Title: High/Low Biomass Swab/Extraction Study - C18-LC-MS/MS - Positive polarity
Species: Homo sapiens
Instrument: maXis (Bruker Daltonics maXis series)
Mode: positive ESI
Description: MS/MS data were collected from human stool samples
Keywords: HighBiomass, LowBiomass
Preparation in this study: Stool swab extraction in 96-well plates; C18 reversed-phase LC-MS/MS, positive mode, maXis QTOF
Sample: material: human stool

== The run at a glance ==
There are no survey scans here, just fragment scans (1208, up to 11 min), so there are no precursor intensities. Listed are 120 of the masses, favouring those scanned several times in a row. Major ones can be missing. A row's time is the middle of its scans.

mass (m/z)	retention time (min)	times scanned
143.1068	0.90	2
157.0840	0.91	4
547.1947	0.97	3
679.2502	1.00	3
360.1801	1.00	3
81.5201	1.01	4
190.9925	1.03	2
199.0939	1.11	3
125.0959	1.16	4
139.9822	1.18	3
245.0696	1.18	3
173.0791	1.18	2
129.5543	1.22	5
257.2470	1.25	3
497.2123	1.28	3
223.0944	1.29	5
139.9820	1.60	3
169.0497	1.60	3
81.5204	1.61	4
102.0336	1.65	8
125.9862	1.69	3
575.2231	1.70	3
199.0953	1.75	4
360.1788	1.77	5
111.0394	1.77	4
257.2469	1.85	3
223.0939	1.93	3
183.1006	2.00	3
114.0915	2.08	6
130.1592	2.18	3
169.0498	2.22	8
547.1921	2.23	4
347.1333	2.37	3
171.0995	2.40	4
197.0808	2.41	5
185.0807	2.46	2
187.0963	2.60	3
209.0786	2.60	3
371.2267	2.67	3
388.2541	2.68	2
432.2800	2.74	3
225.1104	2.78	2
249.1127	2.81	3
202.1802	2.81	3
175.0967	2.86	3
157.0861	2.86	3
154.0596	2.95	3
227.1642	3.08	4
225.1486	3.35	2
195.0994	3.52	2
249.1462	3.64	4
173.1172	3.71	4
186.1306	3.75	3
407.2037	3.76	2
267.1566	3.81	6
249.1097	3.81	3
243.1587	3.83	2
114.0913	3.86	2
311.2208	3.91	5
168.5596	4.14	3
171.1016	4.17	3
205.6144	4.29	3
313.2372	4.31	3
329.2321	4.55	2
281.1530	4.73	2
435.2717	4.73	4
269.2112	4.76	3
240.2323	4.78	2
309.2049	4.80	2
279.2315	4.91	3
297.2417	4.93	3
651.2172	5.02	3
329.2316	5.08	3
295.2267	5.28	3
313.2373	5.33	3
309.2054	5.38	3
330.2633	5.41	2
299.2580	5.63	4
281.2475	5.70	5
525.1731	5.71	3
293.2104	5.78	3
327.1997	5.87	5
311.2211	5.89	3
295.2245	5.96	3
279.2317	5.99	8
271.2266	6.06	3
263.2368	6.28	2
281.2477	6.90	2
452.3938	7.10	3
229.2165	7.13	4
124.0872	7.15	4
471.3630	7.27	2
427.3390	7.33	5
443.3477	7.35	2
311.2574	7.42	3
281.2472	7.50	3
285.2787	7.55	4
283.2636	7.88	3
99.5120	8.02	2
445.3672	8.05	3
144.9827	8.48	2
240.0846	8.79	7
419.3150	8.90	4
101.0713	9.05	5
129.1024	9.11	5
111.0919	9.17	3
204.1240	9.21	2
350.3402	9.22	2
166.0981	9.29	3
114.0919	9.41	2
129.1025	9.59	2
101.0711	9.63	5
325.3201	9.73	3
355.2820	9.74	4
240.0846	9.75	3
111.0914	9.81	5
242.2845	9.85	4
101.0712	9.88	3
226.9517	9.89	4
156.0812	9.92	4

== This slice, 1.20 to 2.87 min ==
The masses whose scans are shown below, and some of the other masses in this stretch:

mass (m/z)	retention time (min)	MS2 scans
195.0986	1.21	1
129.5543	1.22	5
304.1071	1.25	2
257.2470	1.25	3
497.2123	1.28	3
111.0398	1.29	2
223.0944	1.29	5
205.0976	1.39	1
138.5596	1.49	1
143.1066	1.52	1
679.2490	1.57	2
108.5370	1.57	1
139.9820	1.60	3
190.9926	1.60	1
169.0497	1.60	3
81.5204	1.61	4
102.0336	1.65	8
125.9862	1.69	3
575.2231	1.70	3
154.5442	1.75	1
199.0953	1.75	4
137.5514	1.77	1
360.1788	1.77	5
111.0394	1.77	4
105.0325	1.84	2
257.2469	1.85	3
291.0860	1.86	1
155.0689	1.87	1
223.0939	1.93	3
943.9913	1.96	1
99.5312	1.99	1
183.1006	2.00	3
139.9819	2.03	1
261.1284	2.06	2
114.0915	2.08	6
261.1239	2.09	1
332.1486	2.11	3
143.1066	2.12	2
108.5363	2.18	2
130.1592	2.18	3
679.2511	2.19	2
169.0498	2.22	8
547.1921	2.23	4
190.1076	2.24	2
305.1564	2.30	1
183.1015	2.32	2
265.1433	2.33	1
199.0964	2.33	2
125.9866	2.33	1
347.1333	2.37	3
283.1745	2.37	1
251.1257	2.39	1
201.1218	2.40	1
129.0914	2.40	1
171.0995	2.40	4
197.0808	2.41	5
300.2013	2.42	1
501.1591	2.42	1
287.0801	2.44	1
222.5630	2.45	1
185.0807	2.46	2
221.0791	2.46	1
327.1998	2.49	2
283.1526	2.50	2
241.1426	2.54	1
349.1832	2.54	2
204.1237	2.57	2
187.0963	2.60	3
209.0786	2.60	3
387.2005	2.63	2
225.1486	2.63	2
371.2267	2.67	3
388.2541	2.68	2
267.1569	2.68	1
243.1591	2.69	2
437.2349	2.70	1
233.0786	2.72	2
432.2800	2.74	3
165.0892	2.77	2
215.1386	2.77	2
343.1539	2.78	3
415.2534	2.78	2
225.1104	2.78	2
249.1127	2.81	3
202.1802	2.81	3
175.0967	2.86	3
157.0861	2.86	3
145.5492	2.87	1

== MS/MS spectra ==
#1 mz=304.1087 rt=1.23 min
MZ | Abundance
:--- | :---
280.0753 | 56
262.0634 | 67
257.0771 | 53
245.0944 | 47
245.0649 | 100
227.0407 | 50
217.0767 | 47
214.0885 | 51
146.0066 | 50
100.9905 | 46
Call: Neutral losses: C3H6 to 262.0634. No formula scored well. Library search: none.

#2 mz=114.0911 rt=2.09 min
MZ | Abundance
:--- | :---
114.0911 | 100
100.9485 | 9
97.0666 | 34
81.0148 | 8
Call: Ion formula probably C6H12NO+. This scan alone may not settle the call.

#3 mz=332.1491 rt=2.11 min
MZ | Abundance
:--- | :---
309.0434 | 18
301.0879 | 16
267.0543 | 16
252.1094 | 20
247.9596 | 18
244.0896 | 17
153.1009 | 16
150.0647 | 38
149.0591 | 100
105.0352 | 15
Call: Ion formula probably C18H22NO5+. This scan alone may not settle the call. Some main peaks are unassigned, so the spectrum may be mixed.

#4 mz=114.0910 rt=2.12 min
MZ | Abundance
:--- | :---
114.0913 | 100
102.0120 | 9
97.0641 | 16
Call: Ion formula probably C6H12NO+. This scan alone may not settle the call. (p = 0.86).
Assigned peaks:
  114.0913 C6H12NO+ (precursor)
  97.0641 C6H9O+ (loss of NH3)

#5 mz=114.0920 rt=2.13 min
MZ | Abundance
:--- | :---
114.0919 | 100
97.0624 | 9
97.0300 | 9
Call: Ion formula probably C6H12NO+.

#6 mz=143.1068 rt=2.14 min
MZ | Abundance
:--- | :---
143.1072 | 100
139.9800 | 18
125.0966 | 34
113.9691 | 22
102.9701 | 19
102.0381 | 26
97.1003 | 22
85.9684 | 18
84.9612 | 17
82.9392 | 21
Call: Ion formula C8H15O2+; adduct and structure open.

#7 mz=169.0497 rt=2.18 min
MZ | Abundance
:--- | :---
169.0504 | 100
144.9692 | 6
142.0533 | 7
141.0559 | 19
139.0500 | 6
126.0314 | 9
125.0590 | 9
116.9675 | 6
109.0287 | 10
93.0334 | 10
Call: Ion formula probably C8H9O4+.

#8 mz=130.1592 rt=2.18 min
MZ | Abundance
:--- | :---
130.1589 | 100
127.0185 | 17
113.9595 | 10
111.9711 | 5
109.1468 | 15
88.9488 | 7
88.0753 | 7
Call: Ion formula probably C8H20N+.

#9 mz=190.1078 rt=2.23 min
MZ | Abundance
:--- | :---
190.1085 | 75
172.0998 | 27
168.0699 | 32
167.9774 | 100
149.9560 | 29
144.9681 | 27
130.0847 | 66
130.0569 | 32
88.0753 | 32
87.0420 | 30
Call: Ion formula probably C8H16NO4+. Some main peaks are unassigned, so the spectrum may be mixed.

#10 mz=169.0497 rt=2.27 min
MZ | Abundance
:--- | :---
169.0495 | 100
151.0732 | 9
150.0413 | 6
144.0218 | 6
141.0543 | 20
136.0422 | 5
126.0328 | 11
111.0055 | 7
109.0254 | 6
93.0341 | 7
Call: Ion formula probably C8H9O4+.

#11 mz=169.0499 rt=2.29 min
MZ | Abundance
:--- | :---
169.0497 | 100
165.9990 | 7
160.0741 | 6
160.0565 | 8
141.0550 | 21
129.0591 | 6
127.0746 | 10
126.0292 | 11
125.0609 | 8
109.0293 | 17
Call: Ion formula probably C8H9O4+.

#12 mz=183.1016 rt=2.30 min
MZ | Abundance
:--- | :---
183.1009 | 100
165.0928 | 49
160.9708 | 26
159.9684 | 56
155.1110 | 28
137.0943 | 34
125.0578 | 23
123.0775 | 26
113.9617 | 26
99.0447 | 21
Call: Ion formula probably C10H15O3+. Some main peaks are unassigned, so the spectrum may be mixed.

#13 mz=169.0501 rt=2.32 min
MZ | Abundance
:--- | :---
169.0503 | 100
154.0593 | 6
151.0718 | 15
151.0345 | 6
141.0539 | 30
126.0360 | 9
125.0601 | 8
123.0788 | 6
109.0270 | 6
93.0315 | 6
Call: Ion formula C8H9O4+; adduct and structure open.

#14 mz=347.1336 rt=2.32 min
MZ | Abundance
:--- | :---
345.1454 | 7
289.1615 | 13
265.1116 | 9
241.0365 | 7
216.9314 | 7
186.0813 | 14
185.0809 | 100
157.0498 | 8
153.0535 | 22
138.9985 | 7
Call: Ion formula probably C15H23O9+. (p = 0.54).
Assigned peaks:
  185.0809 C9H13O4+
  157.0498 C7H9O4+
  153.0535 C8H9O3+

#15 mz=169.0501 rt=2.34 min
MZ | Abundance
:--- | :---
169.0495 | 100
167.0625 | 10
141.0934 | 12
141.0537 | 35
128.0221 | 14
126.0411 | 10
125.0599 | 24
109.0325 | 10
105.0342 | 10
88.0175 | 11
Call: Ion formula probably C8H9O4+.

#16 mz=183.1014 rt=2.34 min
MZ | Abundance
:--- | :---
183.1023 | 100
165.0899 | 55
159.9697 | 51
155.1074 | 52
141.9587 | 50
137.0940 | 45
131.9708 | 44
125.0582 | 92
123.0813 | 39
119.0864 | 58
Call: Ion formula C10H15O3+; adduct and structure open. Some main peaks are unassigned, so the spectrum may be mixed.

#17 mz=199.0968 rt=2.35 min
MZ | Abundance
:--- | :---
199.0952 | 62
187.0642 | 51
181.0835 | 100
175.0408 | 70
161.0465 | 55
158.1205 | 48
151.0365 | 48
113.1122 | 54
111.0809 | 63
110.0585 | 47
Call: Ion formula probably C10H15O4+. Some main peaks are unassigned, so the spectrum may be mixed.

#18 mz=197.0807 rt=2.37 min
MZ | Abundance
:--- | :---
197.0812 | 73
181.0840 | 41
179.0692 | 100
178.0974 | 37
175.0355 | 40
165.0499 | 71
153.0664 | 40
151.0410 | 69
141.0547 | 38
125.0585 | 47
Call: Neutral losses: H2O to 179.0692. No formula scored well. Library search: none.

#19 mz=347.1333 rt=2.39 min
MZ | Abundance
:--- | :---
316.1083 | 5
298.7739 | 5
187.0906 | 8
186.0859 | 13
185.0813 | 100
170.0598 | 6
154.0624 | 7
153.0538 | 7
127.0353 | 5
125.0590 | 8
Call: C15H23O9+; most likely C15H22O9 as [M+H]+. No structure assigned. (p = 0.91). Likely class: Organooxygen compounds.
Assigned peaks:
  185.0813 C9H13O4+
  153.0538 C8H9O3+
  125.0590 C7H9O2+

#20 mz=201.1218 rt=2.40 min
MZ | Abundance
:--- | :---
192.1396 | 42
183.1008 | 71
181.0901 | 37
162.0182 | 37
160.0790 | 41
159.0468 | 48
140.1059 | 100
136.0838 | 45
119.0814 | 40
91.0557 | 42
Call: Ion formula C9H17N2O3+; adduct and structure open. This scan alone may not settle the call. Some main peaks are unassigned, so the spectrum may be mixed.

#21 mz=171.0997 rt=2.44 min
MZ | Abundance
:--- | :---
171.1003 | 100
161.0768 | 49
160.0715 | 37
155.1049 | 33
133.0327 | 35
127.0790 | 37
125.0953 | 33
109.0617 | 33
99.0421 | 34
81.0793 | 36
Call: No formula scored well. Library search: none.

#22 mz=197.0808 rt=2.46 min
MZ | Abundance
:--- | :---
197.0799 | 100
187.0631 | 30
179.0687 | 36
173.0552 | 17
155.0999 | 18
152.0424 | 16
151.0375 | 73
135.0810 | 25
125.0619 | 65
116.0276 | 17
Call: Ion formula C10H13O4+; adduct and structure open. Some main peaks are unassigned, so the spectrum may be mixed.

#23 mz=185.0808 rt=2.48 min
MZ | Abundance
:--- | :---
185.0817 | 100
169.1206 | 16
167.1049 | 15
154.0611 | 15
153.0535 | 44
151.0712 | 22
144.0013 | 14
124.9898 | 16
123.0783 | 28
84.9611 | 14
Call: Ion formula probably C9H13O4+. Some main peaks are unassigned, so the spectrum may be mixed.

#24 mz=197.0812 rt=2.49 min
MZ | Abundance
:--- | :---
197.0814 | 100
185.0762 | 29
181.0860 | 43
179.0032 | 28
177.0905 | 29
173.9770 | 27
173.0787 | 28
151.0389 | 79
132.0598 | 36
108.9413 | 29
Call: Ion formula C10H13O4+; adduct and structure open. Some main peaks are unassigned, so the spectrum may be mixed.

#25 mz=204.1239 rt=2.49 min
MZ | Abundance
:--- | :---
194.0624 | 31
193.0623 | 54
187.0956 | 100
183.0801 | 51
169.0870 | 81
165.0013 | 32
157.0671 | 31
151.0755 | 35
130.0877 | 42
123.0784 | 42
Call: Ion formula probably C9H18NO4+. Some main peaks are unassigned, so the spectrum may be mixed.

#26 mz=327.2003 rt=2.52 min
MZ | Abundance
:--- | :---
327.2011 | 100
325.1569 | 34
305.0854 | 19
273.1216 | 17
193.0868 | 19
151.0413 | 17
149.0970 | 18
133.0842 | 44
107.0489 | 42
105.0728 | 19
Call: Ion formula probably C14H31O8+. This scan alone may not settle the call. Some main peaks are unassigned, so the spectrum may be mixed.

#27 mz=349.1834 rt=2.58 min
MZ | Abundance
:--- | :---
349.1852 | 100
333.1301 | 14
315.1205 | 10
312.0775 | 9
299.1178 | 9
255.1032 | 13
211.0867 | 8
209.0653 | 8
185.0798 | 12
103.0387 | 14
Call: Ion formula probably C14H30NaO8+. Another ion of the same compound would help confirm this.

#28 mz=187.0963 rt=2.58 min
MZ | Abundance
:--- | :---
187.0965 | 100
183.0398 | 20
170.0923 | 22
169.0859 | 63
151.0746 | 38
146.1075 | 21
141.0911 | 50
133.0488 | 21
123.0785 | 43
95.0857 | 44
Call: Ion formula C9H15O4+; adduct and structure open. Some main peaks are unassigned, so the spectrum may be mixed.

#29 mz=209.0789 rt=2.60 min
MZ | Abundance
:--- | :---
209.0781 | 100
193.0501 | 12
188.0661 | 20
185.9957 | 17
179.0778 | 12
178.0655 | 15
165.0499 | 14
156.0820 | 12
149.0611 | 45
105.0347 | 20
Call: Ion formula probably C9H14NaO4+.

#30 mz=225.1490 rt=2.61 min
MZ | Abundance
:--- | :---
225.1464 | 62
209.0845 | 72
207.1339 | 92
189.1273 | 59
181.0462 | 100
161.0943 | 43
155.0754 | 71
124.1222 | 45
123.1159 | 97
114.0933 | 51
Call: Ion formula probably C13H21O3+. Some main peaks are unassigned, so the spectrum may be mixed.

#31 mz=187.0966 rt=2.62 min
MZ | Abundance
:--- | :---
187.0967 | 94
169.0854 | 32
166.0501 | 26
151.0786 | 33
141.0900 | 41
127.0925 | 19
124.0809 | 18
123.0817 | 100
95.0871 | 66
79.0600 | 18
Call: Ion formula C9H15O4+; adduct and structure open.

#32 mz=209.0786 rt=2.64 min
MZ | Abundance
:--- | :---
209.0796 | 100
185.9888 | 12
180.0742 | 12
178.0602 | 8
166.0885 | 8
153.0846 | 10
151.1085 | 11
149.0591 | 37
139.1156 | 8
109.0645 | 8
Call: No formula scored well. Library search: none.

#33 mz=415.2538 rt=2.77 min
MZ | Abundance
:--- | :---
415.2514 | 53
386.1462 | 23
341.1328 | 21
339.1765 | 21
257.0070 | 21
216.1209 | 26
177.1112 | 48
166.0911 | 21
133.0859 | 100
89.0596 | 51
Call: [M+H]+ of C18H38O10; best candidate, uncertain: Nonaethylene glycol, OCCOCCOCCOCCOCCOCCOCCOCCOCCO. Some main peaks are unassigned, so the spectrum may be mixed.

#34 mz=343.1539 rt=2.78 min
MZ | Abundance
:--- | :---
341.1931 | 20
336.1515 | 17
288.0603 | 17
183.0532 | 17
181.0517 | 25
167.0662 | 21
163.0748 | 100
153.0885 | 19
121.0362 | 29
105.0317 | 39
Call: Ion formula probably C20H23O5+. Some main peaks are unassigned, so the spectrum may be mixed.

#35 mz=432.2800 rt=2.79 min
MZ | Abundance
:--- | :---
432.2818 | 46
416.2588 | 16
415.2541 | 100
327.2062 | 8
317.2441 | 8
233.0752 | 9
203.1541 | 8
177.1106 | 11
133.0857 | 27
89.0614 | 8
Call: Appears at about the same time as scan 33, and the two masses fit one molecule, C18H38O10, as [M+H]+ there and [M+NH4]+ here. [M+NH4]+ of C18H38O10, probably Nonaethylene glycol, OCCOCCOCCOCCOCCOCCOCCOCCOCCO. (p = 0.77). Likely class: Organooxygen compounds. This scan alone may not settle the call.
Candidates for C18H38O10 [M+NH4]+, with the chance of each:
  Nonaethylene glycol, OCCOCCOCCOCCOCCOCCOCCOCCOCCO, p=0.77
  not listed, p=0.23
Assigned peaks:
  432.2818 C18H42NO10+ (precursor)
  415.2541 C18H39O10+ (loss of NH3)
  133.0857 C6H13O3+

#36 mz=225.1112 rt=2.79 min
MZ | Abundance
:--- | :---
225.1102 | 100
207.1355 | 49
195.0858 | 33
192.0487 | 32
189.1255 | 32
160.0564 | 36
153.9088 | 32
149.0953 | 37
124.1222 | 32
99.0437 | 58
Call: Ion formula probably C12H17O4+. This spectrum alone may not be enough to confirm it. Some main peaks are unassigned, so the spectrum may be mixed.

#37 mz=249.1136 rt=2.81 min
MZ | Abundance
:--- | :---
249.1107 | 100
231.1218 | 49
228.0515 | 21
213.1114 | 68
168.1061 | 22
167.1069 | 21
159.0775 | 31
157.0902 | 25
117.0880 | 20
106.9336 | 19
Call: Ion formula C14H17O4+; adduct and structure open. This scan alone may not settle the call. Some main peaks are unassigned, so the spectrum may be mixed.

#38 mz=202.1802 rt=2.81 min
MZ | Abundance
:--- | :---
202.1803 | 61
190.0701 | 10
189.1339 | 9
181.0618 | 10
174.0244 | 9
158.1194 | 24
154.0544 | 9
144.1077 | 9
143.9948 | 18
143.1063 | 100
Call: Ion formula probably C11H24NO2+. (p = 0.81).
Assigned peaks:
  202.1803 C11H24NO2+ (precursor)
  143.1063 C8H15O2+ (loss of C3H9N)

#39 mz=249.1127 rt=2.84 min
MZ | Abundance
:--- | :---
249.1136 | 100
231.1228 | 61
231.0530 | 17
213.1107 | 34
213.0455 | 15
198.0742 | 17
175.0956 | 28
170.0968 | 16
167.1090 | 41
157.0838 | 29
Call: Ion formula C14H17O4+; adduct and structure open. This scan alone may not settle the call. Some main peaks are unassigned, so the spectrum may be mixed.

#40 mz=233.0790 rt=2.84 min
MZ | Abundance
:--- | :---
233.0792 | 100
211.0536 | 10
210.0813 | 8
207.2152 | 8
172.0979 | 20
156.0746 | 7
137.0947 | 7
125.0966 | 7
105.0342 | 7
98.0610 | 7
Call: Ion formula probably C11H14NaO4+. Another ion of the same compound would help confirm this.

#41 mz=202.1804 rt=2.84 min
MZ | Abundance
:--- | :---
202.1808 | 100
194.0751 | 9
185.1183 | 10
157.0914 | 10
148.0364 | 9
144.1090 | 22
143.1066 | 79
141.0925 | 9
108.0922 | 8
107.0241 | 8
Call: Ion formula probably C11H24NO2+.

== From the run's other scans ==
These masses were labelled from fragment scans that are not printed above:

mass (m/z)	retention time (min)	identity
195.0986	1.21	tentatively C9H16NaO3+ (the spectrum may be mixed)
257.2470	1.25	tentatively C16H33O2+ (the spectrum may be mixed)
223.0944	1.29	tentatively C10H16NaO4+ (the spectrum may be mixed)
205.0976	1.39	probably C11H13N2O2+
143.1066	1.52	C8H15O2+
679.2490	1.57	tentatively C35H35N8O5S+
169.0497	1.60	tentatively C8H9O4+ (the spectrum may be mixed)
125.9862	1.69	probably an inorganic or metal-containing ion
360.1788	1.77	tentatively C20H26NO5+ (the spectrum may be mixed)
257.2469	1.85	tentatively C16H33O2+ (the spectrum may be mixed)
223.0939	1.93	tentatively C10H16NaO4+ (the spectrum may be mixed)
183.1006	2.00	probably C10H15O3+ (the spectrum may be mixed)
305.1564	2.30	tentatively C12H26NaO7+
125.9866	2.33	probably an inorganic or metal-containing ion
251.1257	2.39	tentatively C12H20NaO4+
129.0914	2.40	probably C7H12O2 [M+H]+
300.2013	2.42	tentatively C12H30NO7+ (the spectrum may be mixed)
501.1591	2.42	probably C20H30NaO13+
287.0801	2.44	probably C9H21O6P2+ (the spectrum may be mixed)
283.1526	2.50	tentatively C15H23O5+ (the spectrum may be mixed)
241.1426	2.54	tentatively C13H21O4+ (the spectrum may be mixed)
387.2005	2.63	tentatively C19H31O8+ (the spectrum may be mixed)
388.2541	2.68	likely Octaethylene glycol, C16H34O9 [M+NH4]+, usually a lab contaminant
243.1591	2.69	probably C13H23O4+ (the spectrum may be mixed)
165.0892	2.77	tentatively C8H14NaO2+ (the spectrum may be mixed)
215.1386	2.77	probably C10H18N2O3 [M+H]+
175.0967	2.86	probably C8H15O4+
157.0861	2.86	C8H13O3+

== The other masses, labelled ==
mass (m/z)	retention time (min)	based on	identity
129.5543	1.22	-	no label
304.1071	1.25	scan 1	no label
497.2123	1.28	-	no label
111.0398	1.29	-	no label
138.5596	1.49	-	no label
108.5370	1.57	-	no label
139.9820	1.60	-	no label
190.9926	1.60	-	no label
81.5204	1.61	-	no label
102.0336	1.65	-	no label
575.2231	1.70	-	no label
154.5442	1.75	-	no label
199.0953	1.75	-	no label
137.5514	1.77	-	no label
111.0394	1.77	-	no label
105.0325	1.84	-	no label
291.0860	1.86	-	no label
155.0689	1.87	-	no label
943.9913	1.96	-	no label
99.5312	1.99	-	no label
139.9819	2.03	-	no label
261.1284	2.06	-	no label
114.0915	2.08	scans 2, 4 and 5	tentatively C6H12NO+
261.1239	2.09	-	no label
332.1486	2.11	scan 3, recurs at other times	tentatively C18H22NO5+ (the spectrum may be mixed) (perhaps background, or a peak's tail)
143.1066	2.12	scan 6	probably C8H15O2+
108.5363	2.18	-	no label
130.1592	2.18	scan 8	tentatively C8H20N+
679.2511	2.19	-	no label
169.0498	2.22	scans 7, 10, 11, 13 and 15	tentatively C8H9O4+
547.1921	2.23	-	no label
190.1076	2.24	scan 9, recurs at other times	tentatively C8H16NO4+ (the spectrum may be mixed) (perhaps background, or a peak's tail)
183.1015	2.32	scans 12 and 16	tentatively C10H15O3+ (the spectrum may be mixed)
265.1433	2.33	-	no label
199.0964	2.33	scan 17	tentatively C10H15O4+ (the spectrum may be mixed)
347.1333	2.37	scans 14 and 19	probably C15H22O9 [M+H]+
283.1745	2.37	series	likely an ethoxylated polymer, one of a series with steps of C2H4O
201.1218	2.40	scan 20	probably C9H17N2O3+ (the spectrum may be mixed)
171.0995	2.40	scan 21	no label
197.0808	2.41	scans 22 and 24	probably C10H13O4+ (the spectrum may be mixed)
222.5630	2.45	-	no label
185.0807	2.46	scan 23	tentatively C9H13O4+ (the spectrum may be mixed)
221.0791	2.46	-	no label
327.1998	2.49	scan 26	tentatively C14H31O8+ (the spectrum may be mixed), in a PEG-type series, so probably a contaminant
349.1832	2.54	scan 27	tentatively C14H30NaO8+
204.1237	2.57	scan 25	tentatively C9H18NO4+ (the spectrum may be mixed)
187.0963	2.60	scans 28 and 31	probably C9H15O4+ (the spectrum may be mixed)
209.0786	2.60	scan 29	tentatively C9H14NaO4+
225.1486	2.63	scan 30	tentatively C13H21O3+ (the spectrum may be mixed)
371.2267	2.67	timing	probably [M+H]+ of the molecule that gives 388.2541 (likely Octaethylene glycol), usually a lab contaminant
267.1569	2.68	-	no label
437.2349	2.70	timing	probably [M+Na]+ of the molecule that gives 432.2800 (likely Nonaethylene glycol), usually a lab contaminant
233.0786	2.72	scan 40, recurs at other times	tentatively C11H14NaO4+ (perhaps background, or a peak's tail)
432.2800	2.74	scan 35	likely Nonaethylene glycol, C18H38O10 [M+NH4]+, usually a lab contaminant
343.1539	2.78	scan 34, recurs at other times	tentatively C20H23O5+ (the spectrum may be mixed) (perhaps background, or a peak's tail)
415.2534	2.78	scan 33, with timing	probably [M+H]+ of the molecule that gives 432.2800 (likely Nonaethylene glycol), usually a lab contaminant
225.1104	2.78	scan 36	tentatively C12H17O4+ (the spectrum may be mixed)
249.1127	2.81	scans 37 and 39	probably C14H17O4+ (the spectrum may be mixed)
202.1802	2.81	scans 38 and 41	tentatively C11H24NO2+
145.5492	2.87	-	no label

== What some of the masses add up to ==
- At 2.68 min, 2 masses probably come from one molecule, likely Octaethylene glycol (C16H34O9), usually a lab contaminant: 388.2541 [M+NH4]+ and 371.2267 [M+H]+.
- At 2.74 min, 3 masses probably come from one molecule, likely Nonaethylene glycol (C18H38O10), usually a lab contaminant: 432.2800 [M+NH4]+, 415.2534 [M+H]+ and 437.2349 [M+Na]+.